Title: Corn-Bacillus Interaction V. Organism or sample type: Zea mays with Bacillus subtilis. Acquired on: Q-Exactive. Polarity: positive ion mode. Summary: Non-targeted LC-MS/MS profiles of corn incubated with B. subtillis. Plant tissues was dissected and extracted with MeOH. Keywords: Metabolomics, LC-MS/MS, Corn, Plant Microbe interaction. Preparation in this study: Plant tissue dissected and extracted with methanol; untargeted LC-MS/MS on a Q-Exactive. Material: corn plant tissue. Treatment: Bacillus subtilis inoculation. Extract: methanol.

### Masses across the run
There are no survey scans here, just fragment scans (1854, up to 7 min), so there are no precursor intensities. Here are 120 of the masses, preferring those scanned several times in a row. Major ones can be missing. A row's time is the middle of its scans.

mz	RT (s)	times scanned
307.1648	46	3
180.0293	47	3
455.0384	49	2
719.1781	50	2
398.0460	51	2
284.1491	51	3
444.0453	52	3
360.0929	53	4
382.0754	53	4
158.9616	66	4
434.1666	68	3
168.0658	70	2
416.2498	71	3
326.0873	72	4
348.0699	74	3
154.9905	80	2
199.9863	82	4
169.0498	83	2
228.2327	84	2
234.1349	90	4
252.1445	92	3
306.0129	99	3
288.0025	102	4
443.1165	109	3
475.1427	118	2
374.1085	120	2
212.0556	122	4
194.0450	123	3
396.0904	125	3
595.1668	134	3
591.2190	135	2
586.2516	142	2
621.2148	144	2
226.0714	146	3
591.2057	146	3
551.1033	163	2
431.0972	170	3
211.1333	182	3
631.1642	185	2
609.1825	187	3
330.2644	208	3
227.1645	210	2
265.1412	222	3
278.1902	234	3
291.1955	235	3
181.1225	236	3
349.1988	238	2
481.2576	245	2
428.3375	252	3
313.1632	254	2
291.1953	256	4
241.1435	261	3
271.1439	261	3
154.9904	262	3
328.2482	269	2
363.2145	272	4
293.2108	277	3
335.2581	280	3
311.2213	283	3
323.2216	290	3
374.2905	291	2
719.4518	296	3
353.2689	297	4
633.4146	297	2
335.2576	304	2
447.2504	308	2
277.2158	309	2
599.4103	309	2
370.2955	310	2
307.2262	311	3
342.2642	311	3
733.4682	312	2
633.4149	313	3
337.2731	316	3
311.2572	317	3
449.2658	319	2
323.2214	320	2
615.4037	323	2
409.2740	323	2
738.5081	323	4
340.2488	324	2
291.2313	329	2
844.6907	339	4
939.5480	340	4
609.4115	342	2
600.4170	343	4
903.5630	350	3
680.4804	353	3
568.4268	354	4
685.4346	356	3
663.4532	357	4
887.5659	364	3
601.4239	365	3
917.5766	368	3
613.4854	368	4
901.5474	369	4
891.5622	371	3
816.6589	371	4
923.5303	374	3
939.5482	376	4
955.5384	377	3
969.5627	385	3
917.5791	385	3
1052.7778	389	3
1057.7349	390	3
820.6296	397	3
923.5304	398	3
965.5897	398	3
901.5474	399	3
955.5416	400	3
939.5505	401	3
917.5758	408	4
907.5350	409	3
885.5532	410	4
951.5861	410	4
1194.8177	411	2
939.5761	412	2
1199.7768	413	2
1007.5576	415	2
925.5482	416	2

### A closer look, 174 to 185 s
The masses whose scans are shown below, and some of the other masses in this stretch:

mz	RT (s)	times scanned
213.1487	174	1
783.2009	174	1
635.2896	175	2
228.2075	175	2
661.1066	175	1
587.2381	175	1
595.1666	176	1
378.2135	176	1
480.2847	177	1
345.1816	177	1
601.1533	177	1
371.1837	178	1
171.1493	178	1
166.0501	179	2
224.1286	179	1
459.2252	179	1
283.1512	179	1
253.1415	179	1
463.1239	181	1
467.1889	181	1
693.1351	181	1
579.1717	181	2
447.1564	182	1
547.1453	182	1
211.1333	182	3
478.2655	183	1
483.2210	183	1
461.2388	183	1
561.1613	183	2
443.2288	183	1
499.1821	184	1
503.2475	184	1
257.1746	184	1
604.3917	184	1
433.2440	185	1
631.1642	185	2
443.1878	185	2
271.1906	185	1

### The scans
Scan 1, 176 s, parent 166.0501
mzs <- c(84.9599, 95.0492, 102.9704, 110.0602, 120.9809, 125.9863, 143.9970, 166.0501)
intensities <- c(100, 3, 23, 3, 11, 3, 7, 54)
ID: Likely calcium adduct ion: CaC2H12N3O3+. (p = 0.59)

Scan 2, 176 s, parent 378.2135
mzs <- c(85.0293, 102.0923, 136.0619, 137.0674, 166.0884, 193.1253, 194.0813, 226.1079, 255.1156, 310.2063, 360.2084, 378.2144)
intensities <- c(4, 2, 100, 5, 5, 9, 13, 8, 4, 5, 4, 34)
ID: Tentative composition C18H28N5O4+. (p = 0.70).
Annotated peaks:
85.0293 C4H5O2+
136.0619 C5H6N5+
194.0813 C10H12NO3+ (C8H16N4O lost)
226.1079 C11H16NO4+ (C7H12N4 lost)
378.2144 precursor
Ranked candidates for C18H27N5O4 [M+H]+:
COC(=O)CCCCCCCC1OC(n2cnc3c(N)ncnc32)CC1O (in silico): 13%
not listed: 87%

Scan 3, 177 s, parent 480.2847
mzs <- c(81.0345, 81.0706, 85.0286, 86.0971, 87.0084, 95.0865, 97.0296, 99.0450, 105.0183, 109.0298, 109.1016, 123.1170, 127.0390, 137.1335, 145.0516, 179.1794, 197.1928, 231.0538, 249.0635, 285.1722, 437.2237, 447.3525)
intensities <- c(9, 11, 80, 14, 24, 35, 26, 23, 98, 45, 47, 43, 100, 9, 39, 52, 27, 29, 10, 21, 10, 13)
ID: The ion is C22H42NO10+. (p = 0.99).
Annotated peaks:
81.0345 C5H5O+
81.0706 C6H9+
85.0286 C4H5O2+
87.0084 C3H3O3+
95.0865 C7H11+
99.0450 C5H7O2+
105.0183 C3H5O4+
109.1016 C8H13+
123.1170 C9H15+
127.0390 C6H7O3+
137.1335 C10H17+
179.1794 C13H23+
231.0538 C12H9NO4+•
249.0635 C12H11NO5+•

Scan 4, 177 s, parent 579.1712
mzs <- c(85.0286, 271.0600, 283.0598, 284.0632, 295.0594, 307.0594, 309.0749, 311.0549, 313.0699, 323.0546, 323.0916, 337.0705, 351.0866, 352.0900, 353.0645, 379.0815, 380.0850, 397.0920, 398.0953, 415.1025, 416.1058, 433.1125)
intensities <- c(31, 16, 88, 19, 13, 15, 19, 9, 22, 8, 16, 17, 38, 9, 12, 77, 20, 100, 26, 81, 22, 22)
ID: [M+H]+ of C27H30O14. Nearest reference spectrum isovitexin 2''-O-rhamnoside, CC1OC(OC2C(c3c(O)cc4oc(-c5ccc(O)cc5)cc(=O)c4c3O)OC(CO)C(O)C2O)C(O)C(O)C1O; the fit is partial, so an isomer is as likely. Could also be Vitexin-2''-O-rhamnoside (CC1OC(OC2C(c3c(O)cc(O)c4c(=O)cc(-c5ccc(O)cc5)oc34)OC(CO)C(O)C2O)C(O)C(O)C1O). (Phenylpropanoids and polyketides / Flavonoids).
Annotated peaks:
85.0286 C4H5O2+
271.0600 C15H11O5+
283.0598 C16H11O5+
295.0594 C17H11O5+
307.0594 C18H11O5+
309.0749 C18H13O5+
313.0699 C17H13O6+
323.0916 C19H15O5+
337.0705 C19H13O6+
351.0866 C20H15O6+
397.0920 C21H17O8+ (C6H14O6 lost)
415.1025 C21H19O9+ (C6H12O5 lost)
433.1125 C21H21O10+ (C6H10O4 lost)

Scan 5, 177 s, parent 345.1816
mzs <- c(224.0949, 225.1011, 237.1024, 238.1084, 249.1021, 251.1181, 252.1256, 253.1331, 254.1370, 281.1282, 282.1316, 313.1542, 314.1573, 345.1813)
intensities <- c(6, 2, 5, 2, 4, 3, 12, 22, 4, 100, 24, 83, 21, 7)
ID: Likely formula C19H24N2O4 ([M+H]+, ion C19H25N2O4+). (p = 0.86).
Annotated peaks:
252.1256 C16H16N2O+•
253.1331 C16H17N2O+ (C3H8O3 lost)
281.1282 C17H17N2O2+
313.1542 C18H21N2O3+ (CH4O lost)
345.1813 precursor

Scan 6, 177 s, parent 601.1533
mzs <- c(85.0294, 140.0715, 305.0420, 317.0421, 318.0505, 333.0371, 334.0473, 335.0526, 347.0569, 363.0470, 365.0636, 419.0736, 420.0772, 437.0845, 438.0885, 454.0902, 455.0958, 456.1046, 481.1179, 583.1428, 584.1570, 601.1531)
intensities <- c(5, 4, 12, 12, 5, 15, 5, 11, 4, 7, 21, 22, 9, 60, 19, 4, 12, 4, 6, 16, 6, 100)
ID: Appears at about the same time as scan 4, and together they fit one molecule, C27H30O14, as [M+H]+ there and [M+Na]+ here. Formula C27H30O14, ion [M+Na]+. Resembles isovitexin 2''-O-rhamnoside (C1(O)C(O)C(C)OC(OC2C(c3c(O)cc4oc(-c5ccc(O)cc5)cc(=O)c4c3O)OC(CO)C(O)C2O)C1O) but not peak for peak; possibly an isomer. Belongs to Phenylpropanoids and polyketides / Flavonoids.
Annotated peaks:
85.0294 C4H5O2+
305.0420 C16H10NaO5+
335.0526 C17H12NaO6+
347.0569 C11H16NaO11+
419.0736 C21H16NaO8+ (C6H14O6 lost)
437.0845 C21H18NaO9+ (C6H12O5 lost)
455.0958 C21H20NaO10+ (C6H10O4 lost)
583.1428 C27H28NaO13+ (H2O lost)
601.1531 precursor

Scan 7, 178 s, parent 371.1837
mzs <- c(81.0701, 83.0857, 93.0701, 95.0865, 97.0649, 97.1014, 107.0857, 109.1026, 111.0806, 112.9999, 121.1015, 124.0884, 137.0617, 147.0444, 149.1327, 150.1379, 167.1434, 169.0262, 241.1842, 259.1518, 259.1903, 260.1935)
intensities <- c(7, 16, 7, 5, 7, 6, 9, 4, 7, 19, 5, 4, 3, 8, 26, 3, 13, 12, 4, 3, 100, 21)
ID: Tentative composition C20H28NaO5+. This spectrum alone may not be enough to confirm it.

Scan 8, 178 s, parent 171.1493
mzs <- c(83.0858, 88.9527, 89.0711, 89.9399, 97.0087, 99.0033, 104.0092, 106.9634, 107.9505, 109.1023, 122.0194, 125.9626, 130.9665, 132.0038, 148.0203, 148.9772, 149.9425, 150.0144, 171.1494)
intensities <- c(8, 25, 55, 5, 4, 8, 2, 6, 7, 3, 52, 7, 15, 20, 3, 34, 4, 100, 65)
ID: Tentative composition C9H19N2O+. This spectrum alone may not be enough to confirm it. Much of the strong signal is not assigned to this ion.

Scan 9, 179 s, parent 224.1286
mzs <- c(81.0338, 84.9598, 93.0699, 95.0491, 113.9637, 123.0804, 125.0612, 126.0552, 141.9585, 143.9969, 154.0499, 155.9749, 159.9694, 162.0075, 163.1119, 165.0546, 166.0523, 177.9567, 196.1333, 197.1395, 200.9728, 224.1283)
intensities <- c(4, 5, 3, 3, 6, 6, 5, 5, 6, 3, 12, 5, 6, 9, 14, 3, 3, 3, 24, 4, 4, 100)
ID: Tentative composition C12H18NO3+. (p = 0.59).
Annotated peaks:
81.0338 C5H5O+ (C7H13NO2 lost)
93.0699 C7H9+ (C5H9NO3 lost)
95.0491 C6H7O+ (C6H11NO2 lost)
123.0804 C8H11O+ (C4H7NO2 lost)
126.0552 C6H8NO2+ (C6H10O lost)
154.0499 C7H8NO3+ (C5H10 lost)
163.1119 C11H15O+ (CH3NO2 lost)
165.0546 C9H9O3+ (C3H9N lost)
196.1333 C11H18NO2+ (CO lost)
224.1283 precursor

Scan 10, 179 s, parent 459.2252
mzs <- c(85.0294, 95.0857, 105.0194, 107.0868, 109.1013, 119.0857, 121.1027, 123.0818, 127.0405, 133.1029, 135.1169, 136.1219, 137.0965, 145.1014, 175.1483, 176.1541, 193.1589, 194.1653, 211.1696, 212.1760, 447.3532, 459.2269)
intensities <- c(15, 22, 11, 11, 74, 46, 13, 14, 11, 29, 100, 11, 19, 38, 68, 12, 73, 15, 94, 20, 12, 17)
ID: Tentatively CC1=CC(=O)CC(C)(C)C1CCC(C)OC1OC(COC(=O)CC(=O)O)C(O)C(O)C1O or a related isomer (C22H34O10, [M+H]+). (p = 0.68). Likely class: Fatty Acyls.
Annotated peaks:
85.0294 C4H5O2+
95.0857 C7H11+
109.1013 C8H13+
119.0857 C9H11+
135.1169 C10H15+
137.0965 C9H13O+
145.1014 C11H13+
175.1483 C13H19+
193.1589 C13H21O+
211.1696 C13H23O2+
459.2269 precursor

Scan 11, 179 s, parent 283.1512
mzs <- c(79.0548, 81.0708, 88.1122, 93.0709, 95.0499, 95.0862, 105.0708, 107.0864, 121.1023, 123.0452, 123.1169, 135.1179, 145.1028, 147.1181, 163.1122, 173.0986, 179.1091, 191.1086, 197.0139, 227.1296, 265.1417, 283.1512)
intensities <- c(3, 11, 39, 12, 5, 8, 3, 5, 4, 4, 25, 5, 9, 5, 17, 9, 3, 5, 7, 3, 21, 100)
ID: Tentative composition C13H24NaO5+. This scan alone may not settle the call. (p = 0.75).
Annotated peaks:
79.0548 C6H7+
81.0708 C6H9+
93.0709 C7H9+
95.0499 C6H7O+
95.0862 C7H11+ (C6H13NaO5 lost)
105.0708 C8H9+
107.0864 C8H11+
123.1169 C9H15+ (C4H9NaO5 lost)
135.1179 C10H15+
163.1122 C11H15O+
265.1417 C13H22NaO4+ (H2O lost)
283.1512 precursor

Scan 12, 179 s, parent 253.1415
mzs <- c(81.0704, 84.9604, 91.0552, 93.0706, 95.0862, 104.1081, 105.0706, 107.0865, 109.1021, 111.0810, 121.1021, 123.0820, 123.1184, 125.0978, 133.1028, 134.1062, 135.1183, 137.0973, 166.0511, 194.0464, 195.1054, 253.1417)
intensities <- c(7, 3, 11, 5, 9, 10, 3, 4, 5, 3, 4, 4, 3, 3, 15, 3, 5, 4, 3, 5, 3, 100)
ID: Tentative composition C12H22NaO4+. This scan alone may not settle the call.

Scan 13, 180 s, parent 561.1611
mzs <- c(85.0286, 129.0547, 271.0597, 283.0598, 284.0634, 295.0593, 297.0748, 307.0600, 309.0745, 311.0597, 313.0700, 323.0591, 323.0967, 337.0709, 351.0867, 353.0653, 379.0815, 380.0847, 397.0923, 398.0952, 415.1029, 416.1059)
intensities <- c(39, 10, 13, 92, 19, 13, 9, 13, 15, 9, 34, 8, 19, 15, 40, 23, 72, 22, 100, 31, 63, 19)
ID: Appears at about the same time as scan 4, and the two masses fit one molecule, C27H30O14, as [M+H]+ there and [M+H-H2O]+ here. From this scan alone: [M+H]+ of C27H28O13: cassiaoccidentalin A, CC1OC(c2c(O)cc3oc(-c4ccc(O)cc4)cc(=O)c3c2O)C(OC2OC(C)C(O)C(O)C2O)C(=O)C1O, or an isomer much like it. (p = 0.92). Likely class: Flavonoids.
Annotated peaks:
85.0286 C4H5O2+
129.0547 C6H9O3+
271.0597 C15H11O5+
283.0598 C16H11O5+
295.0593 C17H11O5+
297.0748 C17H13O5+
307.0600 C18H11O5+
309.0745 C18H13O5+
311.0597 C10H15O11+
313.0700 C17H13O6+
323.0967 C12H19O10+
337.0709 C19H13O6+
351.0867 C20H15O6+
353.0653 C19H13O7+
379.0815 C21H15O7+ (C6H14O6 lost)
397.0923 C21H17O8+ (C6H12O5 lost)
415.1029 C21H19O9+ (C6H10O4 lost)
Ranked candidates for C27H28O13 [M+H]+:
cassiaoccidentalin A, CC1OC(c2c(O)cc3oc(-c4ccc(O)cc4)cc(=O)c3c2O)C(OC2OC(C)C(O)C(O)C2O)C(=O)C1O: 17%
CC1OC(c2c(O)cc(O)c3c(=O)cc(-c4ccc(O)cc4)oc23)C(OC2OC(C)C(O)C(O)C2O)C(=O)C1O: 4%
not listed: 79%

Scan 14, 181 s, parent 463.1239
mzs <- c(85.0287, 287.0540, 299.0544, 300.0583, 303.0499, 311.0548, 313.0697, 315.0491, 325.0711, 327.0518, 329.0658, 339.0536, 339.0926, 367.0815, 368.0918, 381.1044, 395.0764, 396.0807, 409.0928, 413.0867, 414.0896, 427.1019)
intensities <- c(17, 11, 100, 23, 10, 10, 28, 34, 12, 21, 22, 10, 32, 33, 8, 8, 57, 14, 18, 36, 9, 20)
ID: The ion is C22H23O11+. (p = 0.99).
Annotated peaks:
85.0287 C4H5O2+
287.0540 C15H11O6+ (C7H12O5 lost)
299.0544 C16H11O6+ (C6H12O5 lost)
303.0499 C15H11O7+ (C7H12O4 lost)
311.0548 C17H11O6+ (C5H12O5 lost)
313.0697 C17H13O6+ (C5H10O5 lost)
315.0491 C16H11O7+ (C6H12O4 lost)
325.0711 C18H13O6+ (C4H10O5 lost)
327.0518 C17H11O7+ (C5H12O4 lost)
329.0658 C17H13O7+ (C5H10O4 lost)
367.0815 C20H15O7+
395.0764 C21H15O8+
409.0928 C22H17O8+ (3 H2O lost)
413.0867 C21H17O9+
427.1019 C22H19O9+ (2 H2O lost)

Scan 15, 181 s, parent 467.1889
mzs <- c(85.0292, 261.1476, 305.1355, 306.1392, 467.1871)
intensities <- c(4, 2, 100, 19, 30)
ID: Likely formula C21H32O10 ([M+Na]+, ion C21H32NaO10+). (p = 0.98).
Annotated peaks:
85.0292 C4H5O2+
305.1355 C15H22NaO5+ (C6H10O5 lost)
467.1871 precursor

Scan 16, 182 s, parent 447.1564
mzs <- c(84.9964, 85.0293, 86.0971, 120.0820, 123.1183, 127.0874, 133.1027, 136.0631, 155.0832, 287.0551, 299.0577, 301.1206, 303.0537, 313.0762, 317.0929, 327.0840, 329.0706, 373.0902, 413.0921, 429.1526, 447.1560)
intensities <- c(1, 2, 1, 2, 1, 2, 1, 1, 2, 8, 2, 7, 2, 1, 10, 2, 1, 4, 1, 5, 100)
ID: Likely formula C20H28N2O6S ([M+Na]+, ion C20H28N2NaO6S+). (p = 0.74).
Annotated peaks:
85.0293 C4H5O2+
86.0971 C5H12N+
127.0874 C6H11N2O+
136.0631 C7H8N2O+•
287.0551 C10H16NaO6S+ (C10H12N2 lost)
303.0537 C13H14NNaO4S+•
317.0929 C14H18N2NaO3S+ (C6H10O3 lost)
327.0840 C16H16NaO6+ (C4H12N2S lost)
447.1560 precursor
Ranked candidates for C20H28N2O6S [M+Na]+:
CC(C)(CO)C(O)C(=O)NCCC(=O)NCCSC(=O)C=Cc1ccc(O)cc1 (in silico): 12%
not listed: 88%

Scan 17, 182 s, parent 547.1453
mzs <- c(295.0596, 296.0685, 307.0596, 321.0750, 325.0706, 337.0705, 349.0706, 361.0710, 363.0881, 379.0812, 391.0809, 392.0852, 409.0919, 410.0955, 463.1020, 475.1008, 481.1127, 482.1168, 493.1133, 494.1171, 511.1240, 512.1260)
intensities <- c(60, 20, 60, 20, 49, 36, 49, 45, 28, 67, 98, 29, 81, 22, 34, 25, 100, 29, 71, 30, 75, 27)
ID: The ion is C26H27O13+. (p = 1.00). Likely class: Flavonoids.
Annotated peaks:
295.0596 C17H11O5+
296.0685 C17H12O5+•
307.0596 C18H11O5+
321.0750 C19H13O5+
325.0706 C18H13O6+
337.0705 C19H13O6+
349.0706 C20H13O6+ (C6H14O7 lost)
363.0881 C21H15O6+ (C5H12O7 lost)
379.0812 C21H15O7+ (C5H12O6 lost)
409.0919 C22H17O8+ (C4H10O5 lost)
463.1020 C25H19O9+
475.1008 C26H19O9+
481.1127 C25H21O10+
493.1133 C26H21O10+ (3 H2O lost)
511.1240 C26H23O11+ (2 H2O lost)

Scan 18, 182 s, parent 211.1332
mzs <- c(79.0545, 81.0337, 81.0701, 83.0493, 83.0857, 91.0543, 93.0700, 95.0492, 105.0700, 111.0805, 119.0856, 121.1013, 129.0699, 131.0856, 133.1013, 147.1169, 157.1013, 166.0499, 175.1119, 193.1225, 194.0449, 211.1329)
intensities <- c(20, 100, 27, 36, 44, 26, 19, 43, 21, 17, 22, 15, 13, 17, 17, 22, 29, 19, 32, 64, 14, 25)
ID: The ion is C12H19O3+. (p = 1.00).
Annotated peaks:
79.0545 C6H7+ (C6H12O3 lost)
81.0337 C5H5O+ (C7H14O2 lost)
81.0701 C6H9+ (C6H10O3 lost)
83.0493 C5H7O+ (C7H12O2 lost)
83.0857 C6H11+ (C6H8O3 lost)
91.0543 C7H7+ (C5H12O3 lost)
93.0700 C7H9+ (C5H10O3 lost)
95.0492 C6H7O+ (C6H12O2 lost)
105.0700 C8H9+ (C4H10O3 lost)
111.0805 C7H11O+ (C5H8O2 lost)
119.0856 C9H11+ (C3H8O3 lost)
121.1013 C9H13+ (C3H6O3 lost)
129.0699 C10H9+
131.0856 C10H11+
133.1013 C10H13+ (C2H6O3 lost)
147.1169 C11H15+ (CH2O2 + H2O lost)
157.1013 C12H13+ (3 H2O lost)
175.1119 C12H15O+ (2 H2O lost)
193.1225 C12H17O2+ (H2O lost)
211.1329 precursor

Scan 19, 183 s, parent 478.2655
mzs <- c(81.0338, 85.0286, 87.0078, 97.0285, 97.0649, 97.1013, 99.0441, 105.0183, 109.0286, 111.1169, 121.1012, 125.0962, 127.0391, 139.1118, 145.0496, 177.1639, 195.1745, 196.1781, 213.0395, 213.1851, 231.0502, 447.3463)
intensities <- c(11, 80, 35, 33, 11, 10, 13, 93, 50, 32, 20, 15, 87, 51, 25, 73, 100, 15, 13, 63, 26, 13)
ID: Likely formula C22H36O10 ([M+NH4]+, ion C22H40NO10+). (p = 0.97).
Annotated peaks:
81.0338 C5H5O+
85.0286 C4H5O2+
87.0078 C3H3O3+
97.0285 C5H5O2+
97.0649 C6H9O+
97.1013 C7H13+
99.0441 C5H7O2+
105.0183 C3H5O4+
109.0286 C6H5O2+
111.1169 C8H15+
121.1012 C9H13+
125.0962 C8H13O+
127.0391 C6H7O3+
139.1118 C9H15O+
145.0496 C6H9O4+
177.1639 C13H21+
195.1745 C13H23O+
213.0395 C9H9O6+
213.1851 C13H25O2+
231.0502 C9H11O7+

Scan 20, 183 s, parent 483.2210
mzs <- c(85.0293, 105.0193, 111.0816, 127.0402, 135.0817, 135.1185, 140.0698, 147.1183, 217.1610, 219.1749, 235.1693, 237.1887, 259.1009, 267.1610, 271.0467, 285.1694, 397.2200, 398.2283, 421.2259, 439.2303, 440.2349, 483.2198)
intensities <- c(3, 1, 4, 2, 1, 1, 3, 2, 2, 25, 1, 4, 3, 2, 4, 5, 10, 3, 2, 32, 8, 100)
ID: Comes out with scan 19, and the two masses fit one molecule, C22H36O10, as [M+NH4]+ there and [M+Na]+ here. The ion is then C22H36NaO10+.
Annotated peaks:
85.0293 C4H5O2+
105.0193 C3H5O4+
219.1749 C15H23O+
235.1693 C15H23O2+
259.1009 C8H19O9+
271.0467 C11H11O8+
285.1694 C15H25O5+ (C7H11NaO5 lost)
397.2200 C19H34NaO7+ (C3H2O3 lost)
439.2303 C21H36NaO8+ (CO2 lost)
483.2198 precursor

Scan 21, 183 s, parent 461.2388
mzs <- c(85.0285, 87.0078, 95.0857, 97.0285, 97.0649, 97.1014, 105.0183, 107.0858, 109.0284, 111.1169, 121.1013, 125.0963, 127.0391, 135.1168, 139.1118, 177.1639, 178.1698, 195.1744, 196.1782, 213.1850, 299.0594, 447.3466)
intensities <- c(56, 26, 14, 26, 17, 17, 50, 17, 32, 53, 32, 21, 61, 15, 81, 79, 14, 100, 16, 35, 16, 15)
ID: Elutes with scan 19, and together they fit one molecule, C22H36O10, as [M+NH4]+ there and [M+H]+ here. The ion is then C22H37O10+.
Annotated peaks:
85.0285 C4H5O2+
87.0078 C3H3O3+
95.0857 C7H11+
97.0285 C5H5O2+
97.0649 C6H9O+
97.1014 C7H13+
105.0183 C3H5O4+
107.0858 C8H11+
109.0284 C6H5O2+
111.1169 C8H15+
121.1013 C9H13+
125.0963 C8H13O+
127.0391 C6H7O3+
135.1168 C10H15+
139.1118 C9H15O+
177.1639 C13H21+
195.1744 C13H23O+
213.1850 C13H25O2+
Ranked candidates for C22H36O10 [M+H]+:
CC(CCC1C(C)CC(=O)CC1(C)C)OC1OC(COC(=O)CC(=O)O)C(O)C(O)C1O (in silico): 10%
not listed: 90%

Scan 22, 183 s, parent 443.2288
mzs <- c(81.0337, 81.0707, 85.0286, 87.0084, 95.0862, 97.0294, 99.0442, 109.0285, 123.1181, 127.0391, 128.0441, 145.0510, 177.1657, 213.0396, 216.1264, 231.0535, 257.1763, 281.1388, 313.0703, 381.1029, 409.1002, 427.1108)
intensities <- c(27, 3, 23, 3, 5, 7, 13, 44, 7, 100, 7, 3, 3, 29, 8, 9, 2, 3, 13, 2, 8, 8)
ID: Comes out with scan 19, and the two masses fit one molecule, C22H36O10, as [M+NH4]+ there and [M+H-H2O]+ here. That would make the ion C22H35O9+.
Annotated peaks:
81.0337 C5H5O+
85.0286 C4H5O2+
95.0862 C7H11+
97.0294 C5H5O2+
99.0442 C5H7O2+
109.0285 C6H5O2+
127.0391 C6H7O3+
213.0396 C9H9O6+

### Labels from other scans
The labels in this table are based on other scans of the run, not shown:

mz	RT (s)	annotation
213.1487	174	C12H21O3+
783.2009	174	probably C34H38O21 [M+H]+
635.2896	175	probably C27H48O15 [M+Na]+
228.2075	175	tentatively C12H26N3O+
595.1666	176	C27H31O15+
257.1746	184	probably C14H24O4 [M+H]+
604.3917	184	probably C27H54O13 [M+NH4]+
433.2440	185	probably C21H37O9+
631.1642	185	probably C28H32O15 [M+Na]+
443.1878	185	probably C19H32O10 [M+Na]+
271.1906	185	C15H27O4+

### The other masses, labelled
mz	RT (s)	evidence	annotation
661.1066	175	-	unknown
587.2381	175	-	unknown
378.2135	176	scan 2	tentatively C18H28N5O4+
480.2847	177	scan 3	C22H42NO10+
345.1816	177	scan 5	probably C19H24N2O4 [M+H]+
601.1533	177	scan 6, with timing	probably [M+Na]+ of the molecule that gives 579.1717 (tentatively isovitexin 2''-O-rhamnoside or an isomer)
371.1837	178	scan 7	tentatively C20H28NaO5+
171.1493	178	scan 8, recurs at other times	tentatively C9H19N2O+ (the spectrum may be mixed) (perhaps background, or a peak's tail)
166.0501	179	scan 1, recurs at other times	probably a calcium adduct ion (perhaps background, or a peak's tail)
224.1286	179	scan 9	tentatively C12H18NO3+
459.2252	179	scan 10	tentatively CC1=CC(=O)CC(C)(C)C1CCC(C)OC1OC(COC(=O)CC(=O)O)C(O)C(O)C1O or an isomer, C22H34O10 [M+H]+
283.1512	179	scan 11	tentatively C13H24NaO5+
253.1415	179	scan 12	tentatively C12H22NaO4+
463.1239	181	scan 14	C22H23O11+
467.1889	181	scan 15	probably C21H32O10 [M+Na]+
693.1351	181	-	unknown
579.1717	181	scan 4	tentatively isovitexin 2''-O-rhamnoside or an isomer, C27H30O14 [M+H]+
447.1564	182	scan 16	probably C20H28N2O6S [M+Na]+
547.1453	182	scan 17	C26H27O13+
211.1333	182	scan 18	C12H19O3+
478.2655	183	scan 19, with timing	probably [M+NH4]+ of the molecule that gives 461.2388 (C22H36O10)
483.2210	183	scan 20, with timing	probably [M+Na]+ of the molecule that gives 461.2388 (C22H36O10)
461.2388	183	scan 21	probably C22H36O10 [M+H]+
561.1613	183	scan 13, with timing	cassiaoccidentalin A or an isomer, C27H28O13 [M+H]+, though it may just be [M+H-H2O]+ of the molecule that gives 579.1717 (tentatively isovitexin 2''-O-rhamnoside or an isomer)
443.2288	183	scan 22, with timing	probably [M+H-H2O]+ of the molecule that gives 461.2388 (C22H36O10)
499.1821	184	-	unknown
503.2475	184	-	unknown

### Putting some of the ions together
- At 181 s, 2 masses probably come from one molecule, tentatively isovitexin 2''-O-rhamnoside or an isomer (C27H30O14): 579.1717 [M+H]+ and 601.1533 [M+Na]+.
- At 183 s, 4 masses probably come from one molecule, C22H36O10: 461.2388 [M+H]+, 483.2210 [M+Na]+, 478.2655 [M+NH4]+ and 443.2288 [M+H-H2O]+.